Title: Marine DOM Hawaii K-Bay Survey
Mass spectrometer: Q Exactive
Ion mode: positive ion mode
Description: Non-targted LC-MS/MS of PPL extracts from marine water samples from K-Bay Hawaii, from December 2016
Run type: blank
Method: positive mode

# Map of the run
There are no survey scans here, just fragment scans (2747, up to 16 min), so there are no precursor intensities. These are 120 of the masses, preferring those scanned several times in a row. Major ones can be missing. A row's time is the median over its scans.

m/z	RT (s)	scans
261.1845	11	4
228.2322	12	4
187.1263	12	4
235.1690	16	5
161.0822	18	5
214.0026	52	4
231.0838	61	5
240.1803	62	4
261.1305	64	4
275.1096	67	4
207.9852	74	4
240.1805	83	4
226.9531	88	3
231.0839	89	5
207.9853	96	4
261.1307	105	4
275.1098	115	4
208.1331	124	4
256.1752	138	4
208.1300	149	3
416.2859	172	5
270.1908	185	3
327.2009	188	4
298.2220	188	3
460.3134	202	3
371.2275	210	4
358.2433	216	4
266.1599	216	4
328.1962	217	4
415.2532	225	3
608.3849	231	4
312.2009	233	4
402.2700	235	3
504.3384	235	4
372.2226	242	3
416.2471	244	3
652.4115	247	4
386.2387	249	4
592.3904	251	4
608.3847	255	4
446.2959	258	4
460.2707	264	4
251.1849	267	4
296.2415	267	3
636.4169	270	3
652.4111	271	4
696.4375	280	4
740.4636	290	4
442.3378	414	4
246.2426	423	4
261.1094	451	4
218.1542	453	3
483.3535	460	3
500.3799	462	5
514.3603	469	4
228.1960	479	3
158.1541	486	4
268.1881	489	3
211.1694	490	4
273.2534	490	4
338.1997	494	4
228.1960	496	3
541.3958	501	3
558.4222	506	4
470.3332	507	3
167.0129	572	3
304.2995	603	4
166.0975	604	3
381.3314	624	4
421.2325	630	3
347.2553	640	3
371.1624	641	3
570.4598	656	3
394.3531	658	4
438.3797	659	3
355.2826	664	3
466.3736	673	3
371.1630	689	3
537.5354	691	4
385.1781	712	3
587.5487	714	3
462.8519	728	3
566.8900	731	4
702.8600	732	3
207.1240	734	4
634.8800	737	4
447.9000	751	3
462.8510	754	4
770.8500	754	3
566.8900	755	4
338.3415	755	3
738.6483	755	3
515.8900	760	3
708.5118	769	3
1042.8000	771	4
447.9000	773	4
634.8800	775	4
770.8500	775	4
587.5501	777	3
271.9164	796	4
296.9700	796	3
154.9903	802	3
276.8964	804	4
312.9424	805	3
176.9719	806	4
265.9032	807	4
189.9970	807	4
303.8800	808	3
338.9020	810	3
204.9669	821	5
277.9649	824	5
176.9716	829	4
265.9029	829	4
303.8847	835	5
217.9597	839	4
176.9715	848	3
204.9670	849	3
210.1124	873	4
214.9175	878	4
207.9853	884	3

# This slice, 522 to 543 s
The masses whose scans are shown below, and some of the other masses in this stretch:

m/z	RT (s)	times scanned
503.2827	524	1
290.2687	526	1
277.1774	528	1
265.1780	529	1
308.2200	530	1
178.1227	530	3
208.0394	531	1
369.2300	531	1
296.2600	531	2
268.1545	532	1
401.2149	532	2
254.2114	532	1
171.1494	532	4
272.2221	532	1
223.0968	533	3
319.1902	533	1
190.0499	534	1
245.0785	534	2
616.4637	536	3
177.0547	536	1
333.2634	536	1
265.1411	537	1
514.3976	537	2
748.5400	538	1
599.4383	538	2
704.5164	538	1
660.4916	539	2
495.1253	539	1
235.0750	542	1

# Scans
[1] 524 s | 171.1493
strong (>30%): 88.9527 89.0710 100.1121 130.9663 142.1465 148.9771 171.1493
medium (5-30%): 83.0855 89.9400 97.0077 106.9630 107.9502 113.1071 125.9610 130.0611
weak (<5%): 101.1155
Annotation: Likely formula C9H18N2O ([M+H]+, ion C9H19N2O+). Much of the strong signal is not assigned to this ion.

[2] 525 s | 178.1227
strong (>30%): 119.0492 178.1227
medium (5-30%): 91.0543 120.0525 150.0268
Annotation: Composition C11H16NO+; not identified further. Confidence 1.00.
Assigned peaks: 178.1227 precursor; 119.0492 C8H7O+ (loss of C3H9N); 91.0543 C7H7+ (loss of C4H9NO)
Ranked candidates for C11H16NO [M]+: 0.51 trimethyl(phenacyl)azanium, C[N+](C)(C)CC(=O)c1ccccc1; 0.49 something else

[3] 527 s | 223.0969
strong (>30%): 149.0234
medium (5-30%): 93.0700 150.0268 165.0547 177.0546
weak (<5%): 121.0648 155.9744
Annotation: C12H14O4, seen as [M+H]+; assigned to Diethyl phthalate, CCOC(=O)c1ccccc1C(=O)OCC. Confidence 0.92.
Assigned peaks: 177.0546 C10H9O3+ (loss of C2H6O); 165.0547 C9H9O3+ (loss of C3H6O); 149.0234 C8H5O3+ (loss of C4H10O); 93.0700 C7H9+
Ranked candidates for C12H14O4 [M+H]+: 0.92 Diethyl phthalate, CCOC(=O)c1ccccc1C(=O)OCC; 0.08 something else

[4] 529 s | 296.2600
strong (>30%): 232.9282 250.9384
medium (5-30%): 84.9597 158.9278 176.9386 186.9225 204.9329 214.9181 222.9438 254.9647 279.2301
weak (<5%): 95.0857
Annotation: Reads as inorganic or metal-containing ion. Confidence 0.80.

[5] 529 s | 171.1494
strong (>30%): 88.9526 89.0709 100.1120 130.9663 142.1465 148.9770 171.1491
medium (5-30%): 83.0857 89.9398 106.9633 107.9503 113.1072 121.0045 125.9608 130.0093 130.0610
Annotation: Likely formula C9H18N2O ([M+H]+, ion C9H19N2O+).

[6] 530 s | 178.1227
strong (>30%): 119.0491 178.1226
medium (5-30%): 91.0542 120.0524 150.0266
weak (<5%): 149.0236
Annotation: Composition C11H16NO+; not identified further. Confidence 1.00.
Assigned peaks: 178.1226 precursor; 119.0491 C8H7O+ (loss of C3H9N); 91.0542 C7H7+ (loss of C4H9NO)
Ranked candidates for C11H16NO [M]+: 0.51 trimethyl(phenacyl)azanium, C[N+](C)(C)CC(=O)c1ccccc1; 0.49 something else

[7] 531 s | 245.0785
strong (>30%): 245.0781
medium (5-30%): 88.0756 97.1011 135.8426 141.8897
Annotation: Elutes with scan 3, and the two masses fit one molecule, C12H14O4, as [M+H]+ there and [M+Na]+ here. The ion is then C12H14NaO4+.

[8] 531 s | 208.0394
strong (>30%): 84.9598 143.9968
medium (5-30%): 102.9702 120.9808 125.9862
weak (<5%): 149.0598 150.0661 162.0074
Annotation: Probably not a sample metabolite as such: calcium adduct ion, CaC7H10N3O2+. Confidence 0.80.

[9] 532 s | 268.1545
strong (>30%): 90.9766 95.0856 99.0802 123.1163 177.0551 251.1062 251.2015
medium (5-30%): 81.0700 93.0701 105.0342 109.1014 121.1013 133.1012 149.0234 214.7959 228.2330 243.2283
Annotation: Best ion formula, uncertain: C14H22NO4+. A better scan would help confirm this. Confidence 0.72.
Assigned peaks: 133.1012 C10H13+; 123.1163 C9H15+; 121.1013 C9H13+; 109.1014 C8H13+; 105.0342 C7H5O+; 99.0802 C6H11O+; 95.0856 C7H11+; 93.0701 C7H9+; 81.0700 C6H9+
Ranked candidates for C14H18O4 [M+NH4]+: 0.08 2-O-tert-butyl 1-O-ethyl benzene-1,2-dicarboxylate, CCOC(=O)c1ccccc1C(=O)OC(C)(C)C; 0.03 1-O-ethyl 2-O-(2-methylpropyl) benzene-1,2-dicarboxylate, CCOC(=O)c1ccccc1C(=O)OCC(C)C; 0.89 something else

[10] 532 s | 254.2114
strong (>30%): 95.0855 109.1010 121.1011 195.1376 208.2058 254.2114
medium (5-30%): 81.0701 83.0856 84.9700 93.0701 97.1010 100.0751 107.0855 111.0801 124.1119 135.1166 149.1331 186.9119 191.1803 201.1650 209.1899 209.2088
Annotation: Composition C15H28NO2+; not identified further. Confidence 1.00.
Assigned peaks: 254.2114 precursor; 209.1899 C14H25O+ (loss of CH3NO); 208.2058 C14H26N+ (loss of CH2O2); 195.1376 C12H19O2+ (loss of C3H9N); 191.1803 C14H23+ (loss of CH5NO2); 149.1331 C11H17+; 135.1166 C10H15+; 124.1119 C8H14N+; 121.1011 C9H13+; 111.0801 C7H11O+; 109.1010 C8H13+; 107.0855 C8H11+; 100.0751 C5H10NO+; 97.1010 C7H13+; 95.0855 C7H11+; 93.0701 C7H9+; 83.0856 C6H11+; 81.0701 C6H9+

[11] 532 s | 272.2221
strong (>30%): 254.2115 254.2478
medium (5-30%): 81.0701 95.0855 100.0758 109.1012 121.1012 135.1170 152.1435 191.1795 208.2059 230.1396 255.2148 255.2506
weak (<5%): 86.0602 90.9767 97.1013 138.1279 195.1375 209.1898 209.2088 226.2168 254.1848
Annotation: Tentatively Gly-C13:0, CCCCCCCCCCCCC(=O)NCC(=O)O or a related isomer (C15H29NO3, [M+H]+). Confidence 0.53.
Assigned peaks: 254.2115 C15H28NO2+ (loss of H2O); 209.1898 C14H25O+ (loss of CH5NO2); 208.2059 C14H26N+ (loss of CH2O2 + H2O); 191.1795 C14H23+; 152.1435 C10H18N+; 135.1170 C10H15+; 121.1012 C9H13+; 109.1012 C8H13+; 100.0758 C5H10NO+; 95.0855 C7H11+; 81.0701 C6H9+

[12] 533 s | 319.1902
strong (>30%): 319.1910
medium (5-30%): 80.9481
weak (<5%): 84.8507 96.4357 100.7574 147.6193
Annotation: Composition C19H27O4+; not identified further. A better scan would help confirm this.

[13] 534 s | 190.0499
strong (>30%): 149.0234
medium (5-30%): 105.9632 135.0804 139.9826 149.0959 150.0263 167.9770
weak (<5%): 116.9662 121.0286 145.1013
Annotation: Best ion formula, uncertain: C10H8NO3+. The call may need more than this one scan. Confidence 0.83.
Assigned peaks: 149.0234 C8H5O3+ (loss of C2H3N); 121.0286 C7H5O2+ (loss of C3H3NO)

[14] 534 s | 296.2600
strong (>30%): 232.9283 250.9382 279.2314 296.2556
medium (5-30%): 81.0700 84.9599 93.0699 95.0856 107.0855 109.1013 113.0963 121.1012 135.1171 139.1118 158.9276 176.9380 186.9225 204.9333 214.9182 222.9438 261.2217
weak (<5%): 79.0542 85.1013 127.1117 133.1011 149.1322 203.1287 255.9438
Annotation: Reads as inorganic or metal-containing ion. Confidence 0.80.

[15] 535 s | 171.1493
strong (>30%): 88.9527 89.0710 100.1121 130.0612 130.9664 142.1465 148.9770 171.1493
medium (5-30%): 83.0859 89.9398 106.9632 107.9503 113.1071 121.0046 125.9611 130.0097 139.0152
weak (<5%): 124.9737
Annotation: Likely formula C9H18N2O ([M+H]+, ion C9H19N2O+). Much of the strong signal is not assigned to this ion.

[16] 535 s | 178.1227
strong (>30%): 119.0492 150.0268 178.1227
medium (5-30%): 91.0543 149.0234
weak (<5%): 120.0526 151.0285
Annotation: Composition C11H16NO+; not identified further. Confidence 1.00.
Assigned peaks: 178.1227 precursor; 119.0492 C8H7O+ (loss of C3H9N); 91.0543 C7H7+ (loss of C4H9NO)
Ranked candidates for C11H16NO [M]+: 0.51 trimethyl(phenacyl)azanium, C[N+](C)(C)CC(=O)c1ccccc1; 0.49 something else

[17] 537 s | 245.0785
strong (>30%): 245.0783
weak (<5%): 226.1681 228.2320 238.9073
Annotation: Comes out with scan 3, and the two masses fit one molecule, C12H14O4, as [M+H]+ there and [M+Na]+ here. That would make the ion C12H14NaO4+.

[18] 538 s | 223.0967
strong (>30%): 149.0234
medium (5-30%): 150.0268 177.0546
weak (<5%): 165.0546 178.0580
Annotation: C12H14O4, seen as [M+H]+; assigned to Diethyl phthalate, CCOC(=O)c1ccccc1C(=O)OCC. Confidence 0.92. Class: Benzene and substituted derivatives.
Assigned peaks: 177.0546 C10H9O3+ (loss of C2H6O); 149.0234 C8H5O3+ (loss of C4H10O)
Ranked candidates for C12H14O4 [M+H]+: 0.92 Diethyl phthalate, CCOC(=O)c1ccccc1C(=O)OCC; 0.08 something else

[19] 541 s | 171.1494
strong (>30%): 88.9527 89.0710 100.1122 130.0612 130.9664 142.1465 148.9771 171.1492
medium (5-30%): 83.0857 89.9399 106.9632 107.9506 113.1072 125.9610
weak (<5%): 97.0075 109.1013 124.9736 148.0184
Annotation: Likely formula C9H18N2O ([M+H]+, ion C9H19N2O+).

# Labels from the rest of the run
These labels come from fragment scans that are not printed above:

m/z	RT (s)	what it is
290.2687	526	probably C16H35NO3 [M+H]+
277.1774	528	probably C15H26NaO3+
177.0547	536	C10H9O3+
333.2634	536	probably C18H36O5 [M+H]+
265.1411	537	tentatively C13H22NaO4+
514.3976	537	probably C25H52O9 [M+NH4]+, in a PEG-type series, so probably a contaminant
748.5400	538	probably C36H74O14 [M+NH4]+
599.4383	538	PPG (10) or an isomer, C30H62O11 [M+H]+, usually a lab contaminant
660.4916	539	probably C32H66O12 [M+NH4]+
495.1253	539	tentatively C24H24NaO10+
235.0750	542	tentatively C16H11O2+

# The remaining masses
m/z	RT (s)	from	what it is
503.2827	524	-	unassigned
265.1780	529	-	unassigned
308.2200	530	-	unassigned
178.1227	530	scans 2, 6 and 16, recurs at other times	C11H16NO+ (perhaps background, or a peak's tail)
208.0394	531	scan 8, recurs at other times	probably a calcium adduct ion (perhaps background, or a peak's tail)
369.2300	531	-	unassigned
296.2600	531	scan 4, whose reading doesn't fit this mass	unassigned
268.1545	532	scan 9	tentatively C14H22NO4+
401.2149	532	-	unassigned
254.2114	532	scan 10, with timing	probably [M+H-H2O]+ of the molecule that gives 272.2221 (tentatively Gly-C13:0 or an isomer)
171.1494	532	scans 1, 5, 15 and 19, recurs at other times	probably C9H18N2O [M+H]+ (the spectrum may be mixed) (perhaps background, or a peak's tail)
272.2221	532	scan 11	tentatively Gly-C13:0 or an isomer, C15H29NO3 [M+H]+
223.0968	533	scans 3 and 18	Diethyl phthalate, C12H14O4 [M+H]+, usually a lab contaminant
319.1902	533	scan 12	probably C19H27O4+
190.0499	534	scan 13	tentatively C10H8NO3+
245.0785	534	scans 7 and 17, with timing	probably [M+Na]+ of the molecule that gives 223.0968 (Diethyl phthalate), usually a lab contaminant
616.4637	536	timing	probably [M+NH4]+ of the molecule that gives 599.4383 (PPG (10) or an isomer), usually a lab contaminant
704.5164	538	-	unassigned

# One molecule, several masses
- At 532 s, 2 masses probably come from one molecule, tentatively Gly-C13:0 or an isomer (C15H29NO3): 272.2221 [M+H]+ and 254.2114 [M+H-H2O]+.
- At 533 s, 2 masses probably come from one molecule, Diethyl phthalate (C12H14O4), usually a lab contaminant: 223.0968 [M+H]+ and 245.0785 [M+Na]+.
- At 538 s, 2 masses probably come from one molecule, PPG (10) or an isomer (C30H62O11), usually a lab contaminant: 599.4383 [M+H]+ and 616.4637 [M+NH4]+.